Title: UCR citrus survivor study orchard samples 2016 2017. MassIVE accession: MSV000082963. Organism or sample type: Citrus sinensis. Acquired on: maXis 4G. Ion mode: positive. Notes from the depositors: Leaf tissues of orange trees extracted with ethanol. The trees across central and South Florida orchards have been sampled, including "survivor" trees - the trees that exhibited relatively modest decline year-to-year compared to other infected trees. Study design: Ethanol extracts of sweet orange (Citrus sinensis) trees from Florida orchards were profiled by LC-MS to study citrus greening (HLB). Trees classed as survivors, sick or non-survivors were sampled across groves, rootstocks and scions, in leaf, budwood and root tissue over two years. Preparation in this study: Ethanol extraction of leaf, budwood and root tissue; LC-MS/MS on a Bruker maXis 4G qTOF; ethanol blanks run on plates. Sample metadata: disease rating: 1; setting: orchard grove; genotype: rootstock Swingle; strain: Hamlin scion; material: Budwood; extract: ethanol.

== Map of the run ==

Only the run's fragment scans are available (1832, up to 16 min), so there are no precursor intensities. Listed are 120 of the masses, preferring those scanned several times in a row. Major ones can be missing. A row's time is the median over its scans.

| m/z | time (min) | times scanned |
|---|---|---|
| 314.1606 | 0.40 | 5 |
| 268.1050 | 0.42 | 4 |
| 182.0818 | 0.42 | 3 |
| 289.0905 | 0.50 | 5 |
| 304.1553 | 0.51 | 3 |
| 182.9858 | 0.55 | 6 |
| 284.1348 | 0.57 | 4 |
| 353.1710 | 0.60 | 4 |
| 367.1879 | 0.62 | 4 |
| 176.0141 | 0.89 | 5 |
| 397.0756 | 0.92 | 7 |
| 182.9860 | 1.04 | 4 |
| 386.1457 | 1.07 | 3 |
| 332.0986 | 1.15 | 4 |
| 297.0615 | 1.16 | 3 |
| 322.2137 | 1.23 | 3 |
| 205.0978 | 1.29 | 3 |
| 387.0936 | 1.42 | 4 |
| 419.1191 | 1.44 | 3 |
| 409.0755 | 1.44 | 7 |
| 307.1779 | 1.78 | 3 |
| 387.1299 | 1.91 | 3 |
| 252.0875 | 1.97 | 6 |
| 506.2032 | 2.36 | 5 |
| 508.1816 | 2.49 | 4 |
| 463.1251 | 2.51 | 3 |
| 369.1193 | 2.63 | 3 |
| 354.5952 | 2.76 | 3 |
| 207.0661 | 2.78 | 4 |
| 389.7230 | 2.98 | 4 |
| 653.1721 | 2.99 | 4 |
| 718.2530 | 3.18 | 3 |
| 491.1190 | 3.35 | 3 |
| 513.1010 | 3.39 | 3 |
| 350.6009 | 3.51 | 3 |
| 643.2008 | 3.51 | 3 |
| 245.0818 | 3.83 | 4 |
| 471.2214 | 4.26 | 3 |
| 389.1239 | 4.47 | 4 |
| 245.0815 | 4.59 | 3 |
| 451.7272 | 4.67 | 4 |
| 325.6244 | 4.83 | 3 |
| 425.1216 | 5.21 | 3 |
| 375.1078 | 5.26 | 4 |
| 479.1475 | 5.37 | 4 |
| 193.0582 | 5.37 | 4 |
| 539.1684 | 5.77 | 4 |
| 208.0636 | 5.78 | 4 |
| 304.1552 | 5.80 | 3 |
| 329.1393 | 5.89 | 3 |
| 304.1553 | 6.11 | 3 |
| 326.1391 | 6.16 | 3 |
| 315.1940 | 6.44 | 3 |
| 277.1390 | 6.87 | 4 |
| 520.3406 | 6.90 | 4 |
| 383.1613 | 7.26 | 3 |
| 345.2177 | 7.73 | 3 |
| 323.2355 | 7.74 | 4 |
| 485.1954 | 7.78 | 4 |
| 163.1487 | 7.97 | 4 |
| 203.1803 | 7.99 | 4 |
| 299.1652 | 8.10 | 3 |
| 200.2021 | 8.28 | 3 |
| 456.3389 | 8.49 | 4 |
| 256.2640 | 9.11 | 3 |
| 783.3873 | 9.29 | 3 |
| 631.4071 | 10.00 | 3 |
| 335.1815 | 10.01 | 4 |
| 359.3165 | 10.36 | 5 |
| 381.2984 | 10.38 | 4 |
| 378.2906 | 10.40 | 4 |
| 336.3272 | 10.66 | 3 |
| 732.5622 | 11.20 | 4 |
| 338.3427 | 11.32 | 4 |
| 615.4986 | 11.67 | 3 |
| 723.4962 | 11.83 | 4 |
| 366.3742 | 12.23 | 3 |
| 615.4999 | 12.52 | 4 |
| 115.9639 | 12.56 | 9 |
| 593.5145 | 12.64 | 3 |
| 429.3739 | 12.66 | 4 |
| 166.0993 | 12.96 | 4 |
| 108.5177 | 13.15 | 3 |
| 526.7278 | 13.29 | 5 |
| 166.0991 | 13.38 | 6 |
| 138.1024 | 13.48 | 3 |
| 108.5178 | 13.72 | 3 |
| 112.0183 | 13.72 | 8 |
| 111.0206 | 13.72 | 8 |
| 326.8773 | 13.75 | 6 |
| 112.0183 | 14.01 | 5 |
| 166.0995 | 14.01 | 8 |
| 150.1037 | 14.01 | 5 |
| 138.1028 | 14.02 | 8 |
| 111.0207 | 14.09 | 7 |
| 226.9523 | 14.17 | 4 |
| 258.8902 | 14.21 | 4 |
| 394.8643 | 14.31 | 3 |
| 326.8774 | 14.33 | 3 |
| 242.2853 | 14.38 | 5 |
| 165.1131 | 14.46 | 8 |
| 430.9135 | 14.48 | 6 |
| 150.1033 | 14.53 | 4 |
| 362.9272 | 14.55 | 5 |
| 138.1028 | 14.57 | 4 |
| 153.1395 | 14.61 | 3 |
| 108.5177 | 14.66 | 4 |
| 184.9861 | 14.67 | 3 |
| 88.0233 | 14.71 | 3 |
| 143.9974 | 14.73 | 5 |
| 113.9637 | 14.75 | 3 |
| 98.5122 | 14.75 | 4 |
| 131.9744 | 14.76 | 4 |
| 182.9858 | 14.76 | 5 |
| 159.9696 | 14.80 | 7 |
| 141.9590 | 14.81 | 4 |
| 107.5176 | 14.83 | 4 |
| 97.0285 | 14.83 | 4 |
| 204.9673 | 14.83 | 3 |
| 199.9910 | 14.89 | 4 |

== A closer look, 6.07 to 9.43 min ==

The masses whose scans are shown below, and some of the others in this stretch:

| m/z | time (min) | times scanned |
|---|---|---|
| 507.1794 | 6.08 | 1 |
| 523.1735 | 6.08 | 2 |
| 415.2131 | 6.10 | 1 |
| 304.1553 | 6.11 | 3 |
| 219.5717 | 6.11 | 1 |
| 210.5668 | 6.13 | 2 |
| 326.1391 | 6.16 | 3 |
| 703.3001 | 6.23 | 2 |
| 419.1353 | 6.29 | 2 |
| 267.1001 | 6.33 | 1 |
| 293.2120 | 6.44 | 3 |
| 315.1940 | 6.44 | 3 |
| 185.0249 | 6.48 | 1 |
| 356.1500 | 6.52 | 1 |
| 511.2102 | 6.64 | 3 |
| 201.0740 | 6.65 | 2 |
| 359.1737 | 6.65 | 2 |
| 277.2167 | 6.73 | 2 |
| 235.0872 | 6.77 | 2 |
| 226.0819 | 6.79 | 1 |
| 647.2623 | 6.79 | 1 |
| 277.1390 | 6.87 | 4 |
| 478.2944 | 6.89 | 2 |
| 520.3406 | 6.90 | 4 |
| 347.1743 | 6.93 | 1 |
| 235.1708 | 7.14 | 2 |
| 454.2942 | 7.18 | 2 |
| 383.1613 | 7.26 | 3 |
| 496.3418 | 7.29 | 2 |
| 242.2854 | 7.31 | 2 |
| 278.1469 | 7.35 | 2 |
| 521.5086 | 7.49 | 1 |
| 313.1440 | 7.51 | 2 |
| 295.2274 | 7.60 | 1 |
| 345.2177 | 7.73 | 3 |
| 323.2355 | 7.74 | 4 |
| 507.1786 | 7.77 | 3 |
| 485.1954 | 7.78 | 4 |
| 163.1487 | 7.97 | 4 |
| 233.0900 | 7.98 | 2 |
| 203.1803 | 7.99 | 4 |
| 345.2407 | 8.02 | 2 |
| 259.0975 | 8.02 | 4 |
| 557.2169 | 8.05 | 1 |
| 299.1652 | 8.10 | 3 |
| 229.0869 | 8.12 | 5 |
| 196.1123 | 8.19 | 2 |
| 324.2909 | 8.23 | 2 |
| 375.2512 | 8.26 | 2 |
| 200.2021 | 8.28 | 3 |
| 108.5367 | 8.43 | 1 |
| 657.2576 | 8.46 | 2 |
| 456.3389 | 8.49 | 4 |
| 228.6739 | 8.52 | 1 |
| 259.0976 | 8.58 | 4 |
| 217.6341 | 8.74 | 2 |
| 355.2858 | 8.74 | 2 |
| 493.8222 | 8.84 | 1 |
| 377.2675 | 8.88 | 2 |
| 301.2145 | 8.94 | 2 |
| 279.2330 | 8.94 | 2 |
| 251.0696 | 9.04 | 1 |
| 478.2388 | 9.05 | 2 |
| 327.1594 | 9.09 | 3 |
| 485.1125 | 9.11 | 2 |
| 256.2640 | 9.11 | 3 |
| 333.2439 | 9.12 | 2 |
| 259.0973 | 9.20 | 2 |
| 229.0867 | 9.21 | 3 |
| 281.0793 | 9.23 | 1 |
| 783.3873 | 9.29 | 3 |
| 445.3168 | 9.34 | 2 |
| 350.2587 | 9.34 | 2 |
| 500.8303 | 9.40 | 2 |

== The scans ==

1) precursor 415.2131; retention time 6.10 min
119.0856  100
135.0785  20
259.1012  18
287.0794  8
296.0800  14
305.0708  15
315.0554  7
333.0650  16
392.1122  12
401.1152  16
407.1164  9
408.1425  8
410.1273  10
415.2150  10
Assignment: Tentative composition C24H31O6+. Some main peaks are unassigned, so the spectrum may be mixed.

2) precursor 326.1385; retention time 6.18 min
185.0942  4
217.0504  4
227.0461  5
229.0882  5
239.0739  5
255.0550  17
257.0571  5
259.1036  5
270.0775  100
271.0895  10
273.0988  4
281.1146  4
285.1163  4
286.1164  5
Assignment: The ion is C19H20NO4+. Estimated probability 0.90.
Structure candidates for C19H19NO4 [M+H]+, most likely first: Buxifoliadine C, COc1cc2[nH]c3c(O)cccc3c(=O)c2c(O)c1CC=C(C)C: 0.14 | Glycocitrine-I, CC(C)=CCc1c(O)cc(O)c2c(=O)c3cccc(O)c3n(C)c12: 0.13 | Junosine, CC(C)=CCc1c(O)cc2c(c1O)c(=O)c1cccc(O)c1n2C: 0.07 | not listed: 0.66
Fragment ions: 229.0882 C14H13O3+ | 270.0775 C15H12NO4+

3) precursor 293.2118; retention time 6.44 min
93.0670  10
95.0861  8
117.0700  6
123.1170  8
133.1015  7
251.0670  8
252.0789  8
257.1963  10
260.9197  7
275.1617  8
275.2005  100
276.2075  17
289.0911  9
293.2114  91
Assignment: The ion is C18H29O3+. Estimated probability 0.98.
Fragment ions: 95.0861 C7H11+ | 117.0700 C9H9+ | 123.1170 C9H15+ | 133.1015 C10H13+ | 275.2005 C18H27O2+ | 293.2114 C18H29O3+ precursor

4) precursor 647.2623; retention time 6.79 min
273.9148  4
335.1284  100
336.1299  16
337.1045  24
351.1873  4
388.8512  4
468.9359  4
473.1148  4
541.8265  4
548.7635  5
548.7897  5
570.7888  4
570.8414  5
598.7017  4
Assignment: Tentative composition C38H40NaO8+. Estimated probability 0.60.

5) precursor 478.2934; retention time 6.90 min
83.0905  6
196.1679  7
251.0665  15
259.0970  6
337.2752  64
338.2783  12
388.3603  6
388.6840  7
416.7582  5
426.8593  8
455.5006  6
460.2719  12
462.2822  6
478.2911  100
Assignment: LPE 18:2, C23H44NO7P, [M+H]+; lysophosphatidylethanolamine by its class-specific fragments. The chain is known only by its carbons and double bonds.
Fragment ions: 251.0665 C9H16O6P+ | 337.2752 C21H37O3+ | 478.2911 C23H45NO7P+ precursor

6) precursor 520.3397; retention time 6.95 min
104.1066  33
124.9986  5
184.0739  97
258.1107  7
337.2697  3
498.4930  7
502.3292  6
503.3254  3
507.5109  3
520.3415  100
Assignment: Lipid: LPC 18:2 (C26H50NO7P, [M+H]+).
Fragment ions: 104.1066 C5H14NO+ | 184.0739 C5H15NO4P+ | 258.1107 C8H21NO6P+ | 502.3292 C26H49NO6P+ | 520.3415 C26H51NO7P+ precursor

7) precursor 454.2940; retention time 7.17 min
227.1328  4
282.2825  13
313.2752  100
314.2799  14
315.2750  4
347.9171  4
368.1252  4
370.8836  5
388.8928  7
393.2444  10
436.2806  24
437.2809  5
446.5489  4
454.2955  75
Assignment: lysophosphatidylethanolamine; LPE 16:0; C21H44NO7P; [M+H]+. The spectrum gives chain length, not branching or attachment site.
Fragment ions: 282.2825 C18H36NO+ | 313.2752 C19H37O3+ | 393.2444 C19H38O6P+ | 436.2806 C21H43NO6P+ | 454.2955 C21H45NO7P+ precursor

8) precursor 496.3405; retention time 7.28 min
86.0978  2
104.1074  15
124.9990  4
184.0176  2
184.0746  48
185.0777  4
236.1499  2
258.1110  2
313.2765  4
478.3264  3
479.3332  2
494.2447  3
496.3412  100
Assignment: LPC 16:0, C24H50NO7P, [M+H]+; lysophosphatidylcholine by its class-specific fragments. Branching and the place of the chain on the backbone are not determined.
Fragment ions: 86.0978 C5H12N+ | 104.1074 C5H14NO+ | 124.9990 C2H6O4P+ | 184.0746 C5H15NO4P+ | 313.2765 C19H37O3+ | 478.3264 C24H49NO6P+ | 496.3412 C24H51NO7P+ precursor

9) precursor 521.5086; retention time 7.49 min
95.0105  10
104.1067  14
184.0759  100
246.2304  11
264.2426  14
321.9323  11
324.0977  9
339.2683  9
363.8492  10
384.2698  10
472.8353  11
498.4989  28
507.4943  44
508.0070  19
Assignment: Fragments with one fitting formula: 104.1067 C5H14NO+. Formula: undetermined. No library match.

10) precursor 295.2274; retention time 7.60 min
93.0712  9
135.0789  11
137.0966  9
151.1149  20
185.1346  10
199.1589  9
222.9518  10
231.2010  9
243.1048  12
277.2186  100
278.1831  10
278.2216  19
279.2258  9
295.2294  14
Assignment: The ion is C18H31O3+. Estimated probability 0.99.
Structure candidates for C18H30O3 [M+H]+, most likely first: 8-(5-hexylfuran-2-yl)octanoic acid, CCCCCCc1ccc(CCCCCCCC(=O)O)o1: 0.24 | OPC-8, CCC=CCC1C(=O)CCC1CCCCCCCC(=O)O: 0.06 | not listed: 0.70
Fragment ions: 93.0712 C7H9+ | 137.0966 C9H13O+ | 277.2186 C18H29O2+ | 295.2294 C18H31O3+ precursor

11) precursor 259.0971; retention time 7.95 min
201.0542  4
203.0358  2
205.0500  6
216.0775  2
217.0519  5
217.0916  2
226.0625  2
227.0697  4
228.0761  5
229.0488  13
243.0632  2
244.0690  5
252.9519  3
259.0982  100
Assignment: The ion is C15H15O4+. Estimated probability 0.99.
Fragment ions: 201.0542 C12H9O3+ | 203.0358 C11H7O4+ | 205.0500 C11H9O4+ | 217.0519 C12H9O4+ | 227.0697 C14H11O3+ | 229.0488 C13H9O4+ | 259.0982 C15H15O4+ precursor

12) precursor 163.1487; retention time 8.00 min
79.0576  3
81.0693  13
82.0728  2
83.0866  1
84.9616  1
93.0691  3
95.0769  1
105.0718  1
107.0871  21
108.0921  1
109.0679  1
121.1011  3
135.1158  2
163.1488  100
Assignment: The ion is C12H19+. Estimated probability 1.00.
Fragment ions: 81.0693 C6H9+ | 83.0866 C6H11+ | 93.0691 C7H9+ | 107.0871 C8H11+ | 121.1011 C9H13+ | 163.1488 C12H19+ precursor

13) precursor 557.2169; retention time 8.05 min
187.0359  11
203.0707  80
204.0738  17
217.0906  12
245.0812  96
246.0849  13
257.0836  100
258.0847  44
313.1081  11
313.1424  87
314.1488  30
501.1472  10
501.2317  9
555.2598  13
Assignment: Ion C33H33O8+, likely [M+H]+ of C33H32O8; structure open. Estimated probability 0.93.
Structure candidates for C33H32O8 [M+H]+, most likely first: C=CC(C)(C)c1c2c(c(OC3c4c(ccc5ccc(=O)oc45)OC(C)(C)C3O)c3ccc(=O)oc13)C=CC(C)(C)O2: 0.18 | not listed: 0.82
Fragment ions: 203.0707 C12H11O3+ | 245.0812 C14H13O4+ | 257.0836 C15H13O4+ | 313.1081 C18H17O5+ | 313.1424 C19H21O4+ | 501.2317 C31H33O6+

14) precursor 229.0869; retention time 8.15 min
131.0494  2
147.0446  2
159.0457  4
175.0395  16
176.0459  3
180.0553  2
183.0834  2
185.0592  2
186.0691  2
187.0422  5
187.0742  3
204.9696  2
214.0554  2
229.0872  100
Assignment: The ion is C14H13O3+. Estimated probability 0.94.
Fragment ions: 131.0494 C9H7O+ | 147.0446 C9H7O2+ | 159.0457 C10H7O2+ | 175.0395 C10H7O3+ | 185.0592 C12H9O2+

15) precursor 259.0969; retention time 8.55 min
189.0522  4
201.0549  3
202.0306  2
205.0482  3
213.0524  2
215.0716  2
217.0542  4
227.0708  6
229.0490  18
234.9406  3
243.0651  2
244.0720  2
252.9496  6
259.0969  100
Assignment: The ion is C15H15O4+. Estimated probability 1.00.
Structure candidates for C15H14O4 [M+H]+, most likely first: Xanthoxyletin, COc1c2c(cc3oc(=O)ccc13)OC(C)(C)C=C2: 0.05 | Alloxanthoxyletin, COc1cc2oc(=O)ccc2c2c1C=CC(C)(C)O2: 0.05 | not listed: 0.90
Fragment ions: 201.0549 C12H9O3+ | 215.0716 C13H11O3+ | 227.0708 C14H11O3+ | 229.0490 C13H9O4+ | 243.0651 C14H11O4+ | 259.0969 C15H15O4+ precursor

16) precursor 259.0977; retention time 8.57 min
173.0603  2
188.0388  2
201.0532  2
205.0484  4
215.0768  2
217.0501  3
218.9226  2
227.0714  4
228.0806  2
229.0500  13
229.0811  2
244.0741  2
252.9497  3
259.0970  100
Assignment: The ion is C15H15O4+. May be an in-source fragment. Estimated probability 0.94.
Fragment ions: 173.0603 C11H9O2+ | 205.0484 C11H9O4+ | 217.0501 C12H9O4+ | 227.0714 C14H11O3+ | 229.0500 C13H9O4+ | 259.0970 C15H15O4+ precursor

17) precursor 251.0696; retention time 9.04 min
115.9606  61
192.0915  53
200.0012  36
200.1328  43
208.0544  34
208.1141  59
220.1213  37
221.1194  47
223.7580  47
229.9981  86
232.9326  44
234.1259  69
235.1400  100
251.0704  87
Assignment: Tentative composition C14H12NaO3+. This ion alone may not settle the call.

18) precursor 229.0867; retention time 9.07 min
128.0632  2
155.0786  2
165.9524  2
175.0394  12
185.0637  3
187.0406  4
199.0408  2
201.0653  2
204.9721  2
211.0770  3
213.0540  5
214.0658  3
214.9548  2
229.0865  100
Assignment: The ion is C14H13O3+. Estimated probability 0.98.
Structure candidates, most likely first: Seselin, CC1(C)C=Cc2c(ccc3ccc(=O)oc23)O1 as [M+H]+: 0.17 | Marmesin, CC(C)(O)C1Cc2cc3ccc(=O)oc3cc2O1 as [M+H-H2O]+: 0.10 | 2,2-dimethylpyrano[2,3-b]chromen-5-one, CC1(C)C=Cc2c(oc3ccccc3c2=O)O1 as [M+H]+: 0.06 | not listed: 0.67
Fragment ions: 175.0394 C10H7O3+ | 187.0406 C11H7O3+ | 199.0408 C12H7O3+ | 211.0770 C14H11O2+ | 213.0540 C13H9O3+ | 229.0865 C14H13O3+ precursor

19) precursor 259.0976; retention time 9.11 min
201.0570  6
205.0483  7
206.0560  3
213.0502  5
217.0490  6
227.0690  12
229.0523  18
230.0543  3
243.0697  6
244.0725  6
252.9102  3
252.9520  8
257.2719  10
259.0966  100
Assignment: The ion is C15H15O4+. Estimated probability 0.95.
Structure candidates for C15H14O4 [M+H]+, most likely first: Xanthoxyletin, COc1c2c(cc3oc(=O)ccc13)OC(C)(C)C=C2: 0.21 | 5-Methoxyseselin, COc1cc2c(c3oc(=O)ccc13)C=CC(C)(C)O2: 0.04 | Alloxanthoxyletin, COc1cc2oc(=O)ccc2c2c1C=CC(C)(C)O2: 0.04 | not listed: 0.71
Fragment ions: 201.0570 C12H9O3+ | 205.0483 C11H9O4+ | 217.0490 C12H9O4+ | 227.0690 C14H11O3+ | 229.0523 C13H9O4+ | 259.0966 C15H15O4+ precursor

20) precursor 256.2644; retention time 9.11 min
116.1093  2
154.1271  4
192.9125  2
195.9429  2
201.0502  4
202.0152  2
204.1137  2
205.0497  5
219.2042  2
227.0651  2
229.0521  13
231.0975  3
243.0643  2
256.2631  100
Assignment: Tentative composition C16H34NO+. A better scan would help confirm this.

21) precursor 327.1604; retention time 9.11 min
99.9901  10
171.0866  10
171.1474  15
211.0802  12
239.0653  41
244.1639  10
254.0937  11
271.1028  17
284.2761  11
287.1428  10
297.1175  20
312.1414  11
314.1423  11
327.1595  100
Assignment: The ion is C20H23O4+. A better scan would help confirm this. Some main peaks are unassigned, so the spectrum may be mixed.

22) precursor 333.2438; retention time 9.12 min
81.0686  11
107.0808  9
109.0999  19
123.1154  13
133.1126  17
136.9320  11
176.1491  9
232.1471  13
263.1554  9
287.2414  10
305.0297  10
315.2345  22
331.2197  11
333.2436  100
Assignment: Tentative composition C21H33O3+.

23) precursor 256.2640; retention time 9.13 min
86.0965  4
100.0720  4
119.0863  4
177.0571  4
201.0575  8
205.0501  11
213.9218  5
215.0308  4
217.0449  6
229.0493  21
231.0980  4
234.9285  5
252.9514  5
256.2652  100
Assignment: Tentative composition C16H34NO+. A better scan would help confirm this.

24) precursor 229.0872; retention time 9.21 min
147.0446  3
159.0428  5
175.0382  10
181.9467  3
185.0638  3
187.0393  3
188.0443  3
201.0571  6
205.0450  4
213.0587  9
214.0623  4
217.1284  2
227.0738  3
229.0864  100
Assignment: Tentative composition C14H13O3+.

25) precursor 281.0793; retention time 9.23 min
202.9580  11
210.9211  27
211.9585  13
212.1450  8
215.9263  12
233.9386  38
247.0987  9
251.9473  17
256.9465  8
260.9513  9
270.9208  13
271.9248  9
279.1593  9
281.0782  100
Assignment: The ion is C15H14NaO4+. This ion alone may not settle the call. Some main peaks are unassigned, so the spectrum may be mixed.

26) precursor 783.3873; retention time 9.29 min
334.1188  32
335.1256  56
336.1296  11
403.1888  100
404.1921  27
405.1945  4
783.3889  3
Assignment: Tentative composition C48H56NaO8+. Estimated probability 0.86.
Fragment ions: 335.1256 C19H20NaO4+ | 783.3889 C48H56NaO8+ precursor

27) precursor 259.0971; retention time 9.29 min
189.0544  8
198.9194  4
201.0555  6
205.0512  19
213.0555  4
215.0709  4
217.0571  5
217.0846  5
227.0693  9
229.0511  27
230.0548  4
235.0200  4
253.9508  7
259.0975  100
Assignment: The ion is C15H15O4+. Estimated probability 1.00.
Structure candidates for C15H14O4 [M+H]+, most likely first: 5-Methoxyseselin, COc1cc2c(c3oc(=O)ccc13)C=CC(C)(C)O2: 0.12 | Xanthoxyletin, COc1c2c(cc3oc(=O)ccc13)OC(C)(C)C=C2: 0.10 | not listed: 0.78
Fragment ions: 189.0544 C11H9O3+ | 201.0555 C12H9O3+ | 205.0512 C11H9O4+ | 213.0555 C13H9O3+ | 215.0709 C13H11O3+ | 217.0846 C13H13O3+ | 227.0693 C14H11O3+ | 229.0511 C13H9O4+ | 259.0975 C15H15O4+ precursor

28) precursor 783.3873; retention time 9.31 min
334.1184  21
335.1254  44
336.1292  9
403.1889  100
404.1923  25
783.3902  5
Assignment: Tentative composition C48H56NaO8+. Estimated probability 0.86. Likely class: Coumarins and derivatives.
Fragment ions: 335.1254 C19H20NaO4+ | 783.3902 C48H56NaO8+ precursor

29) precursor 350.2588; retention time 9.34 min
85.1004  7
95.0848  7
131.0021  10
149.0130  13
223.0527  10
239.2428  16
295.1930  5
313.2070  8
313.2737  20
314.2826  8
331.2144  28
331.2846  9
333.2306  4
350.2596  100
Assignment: Neutral losses: HCl to 314.2826. Fragments with one fitting formula: 85.1004 C6H13+. Formula: undetermined. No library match.

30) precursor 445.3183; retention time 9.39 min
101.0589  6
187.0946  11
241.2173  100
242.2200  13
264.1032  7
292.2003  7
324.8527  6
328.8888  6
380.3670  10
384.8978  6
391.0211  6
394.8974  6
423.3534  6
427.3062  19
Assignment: Formula candidates: C25H41N4O3+ 0.14. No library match.

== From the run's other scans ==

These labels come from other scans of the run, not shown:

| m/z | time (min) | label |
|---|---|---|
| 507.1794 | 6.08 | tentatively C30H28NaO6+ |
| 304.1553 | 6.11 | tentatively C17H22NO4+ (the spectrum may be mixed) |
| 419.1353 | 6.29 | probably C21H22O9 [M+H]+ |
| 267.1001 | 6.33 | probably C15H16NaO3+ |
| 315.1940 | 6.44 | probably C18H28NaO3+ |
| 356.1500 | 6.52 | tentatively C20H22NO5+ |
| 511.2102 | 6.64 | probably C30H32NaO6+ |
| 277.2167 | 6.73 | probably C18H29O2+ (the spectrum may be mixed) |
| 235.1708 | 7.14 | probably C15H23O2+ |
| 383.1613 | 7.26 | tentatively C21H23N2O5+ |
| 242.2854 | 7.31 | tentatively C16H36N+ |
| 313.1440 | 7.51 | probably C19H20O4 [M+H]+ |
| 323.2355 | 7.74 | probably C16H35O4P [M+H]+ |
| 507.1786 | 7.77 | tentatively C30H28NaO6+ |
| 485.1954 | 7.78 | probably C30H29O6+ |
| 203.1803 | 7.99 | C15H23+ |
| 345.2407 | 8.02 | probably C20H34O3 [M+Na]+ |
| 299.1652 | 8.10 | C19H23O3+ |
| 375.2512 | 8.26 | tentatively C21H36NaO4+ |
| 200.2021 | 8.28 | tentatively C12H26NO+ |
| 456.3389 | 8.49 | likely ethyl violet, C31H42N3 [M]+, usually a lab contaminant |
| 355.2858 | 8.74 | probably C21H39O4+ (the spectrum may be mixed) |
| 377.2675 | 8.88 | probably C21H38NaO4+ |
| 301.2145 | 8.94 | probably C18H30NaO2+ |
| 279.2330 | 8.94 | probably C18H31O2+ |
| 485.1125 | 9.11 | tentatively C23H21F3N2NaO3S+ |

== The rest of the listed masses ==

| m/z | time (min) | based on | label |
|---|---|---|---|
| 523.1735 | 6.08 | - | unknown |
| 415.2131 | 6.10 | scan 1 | tentatively C24H31O6+ (the spectrum may be mixed) |
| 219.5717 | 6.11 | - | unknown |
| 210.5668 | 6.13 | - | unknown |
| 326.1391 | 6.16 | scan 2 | C19H20NO4+ |
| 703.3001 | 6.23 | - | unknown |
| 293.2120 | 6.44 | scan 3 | C18H29O3+ |
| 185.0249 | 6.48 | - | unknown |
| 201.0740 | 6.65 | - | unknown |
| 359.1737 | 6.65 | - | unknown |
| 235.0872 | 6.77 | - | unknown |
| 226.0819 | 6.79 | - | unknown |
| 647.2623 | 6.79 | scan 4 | tentatively C38H40NaO8+ |
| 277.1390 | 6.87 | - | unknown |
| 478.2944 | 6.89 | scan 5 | LPE 18:2, C23H44NO7P [M+H]+ |
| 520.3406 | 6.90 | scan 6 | LPC 18:2, C26H50NO7P [M+H]+ |
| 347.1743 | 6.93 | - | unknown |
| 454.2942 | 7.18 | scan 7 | LPE 16:0, C21H44NO7P [M+H]+ |
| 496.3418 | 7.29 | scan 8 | LPC 16:0, C24H50NO7P [M+H]+ |
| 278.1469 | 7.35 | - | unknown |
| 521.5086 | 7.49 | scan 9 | unknown |
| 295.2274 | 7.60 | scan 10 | C18H31O3+ |
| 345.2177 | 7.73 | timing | probably [M+Na]+ of the molecule that gives 323.2355 (C16H35O4P) |
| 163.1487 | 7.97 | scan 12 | C12H19+ |
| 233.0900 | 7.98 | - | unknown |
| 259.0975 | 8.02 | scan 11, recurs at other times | C15H15O4+ (perhaps background, or a peak's tail) |
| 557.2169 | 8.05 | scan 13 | probably C33H32O8 [M+H]+ |
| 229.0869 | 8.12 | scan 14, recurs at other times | C14H13O3+ (perhaps background, or a peak's tail) |
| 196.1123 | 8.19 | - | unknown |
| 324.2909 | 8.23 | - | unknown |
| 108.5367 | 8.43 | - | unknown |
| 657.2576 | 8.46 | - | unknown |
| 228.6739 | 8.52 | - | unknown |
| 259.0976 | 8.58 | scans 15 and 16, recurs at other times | C15H15O4+ (perhaps background, or a peak's tail) |
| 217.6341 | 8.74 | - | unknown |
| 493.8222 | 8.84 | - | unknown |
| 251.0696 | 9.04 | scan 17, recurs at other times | tentatively C14H12NaO3+ (perhaps background, or a peak's tail) |
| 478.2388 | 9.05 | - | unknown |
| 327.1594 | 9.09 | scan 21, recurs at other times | probably C20H23O4+ (the spectrum may be mixed) (perhaps background, or a peak's tail) |
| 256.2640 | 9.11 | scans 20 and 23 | tentatively C16H34NO+ |
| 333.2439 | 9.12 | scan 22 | tentatively C21H33O3+ |
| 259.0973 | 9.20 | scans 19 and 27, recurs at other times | C15H15O4+ (perhaps background, or a peak's tail) |
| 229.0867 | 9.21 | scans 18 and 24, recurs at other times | C14H13O3+ (perhaps background, or a peak's tail) |
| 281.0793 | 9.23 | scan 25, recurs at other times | probably C15H14NaO4+ (the spectrum may be mixed) (perhaps background, or a peak's tail) |
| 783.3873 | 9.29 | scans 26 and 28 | tentatively C48H56NaO8+ |
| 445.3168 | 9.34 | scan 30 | unknown |
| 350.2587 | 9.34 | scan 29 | unknown |
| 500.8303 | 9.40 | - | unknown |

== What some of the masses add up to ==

- At 7.74 min, 2 masses probably come from one molecule, C16H35O4P: 323.2355 [M+H]+ and 345.2177 [M+Na]+.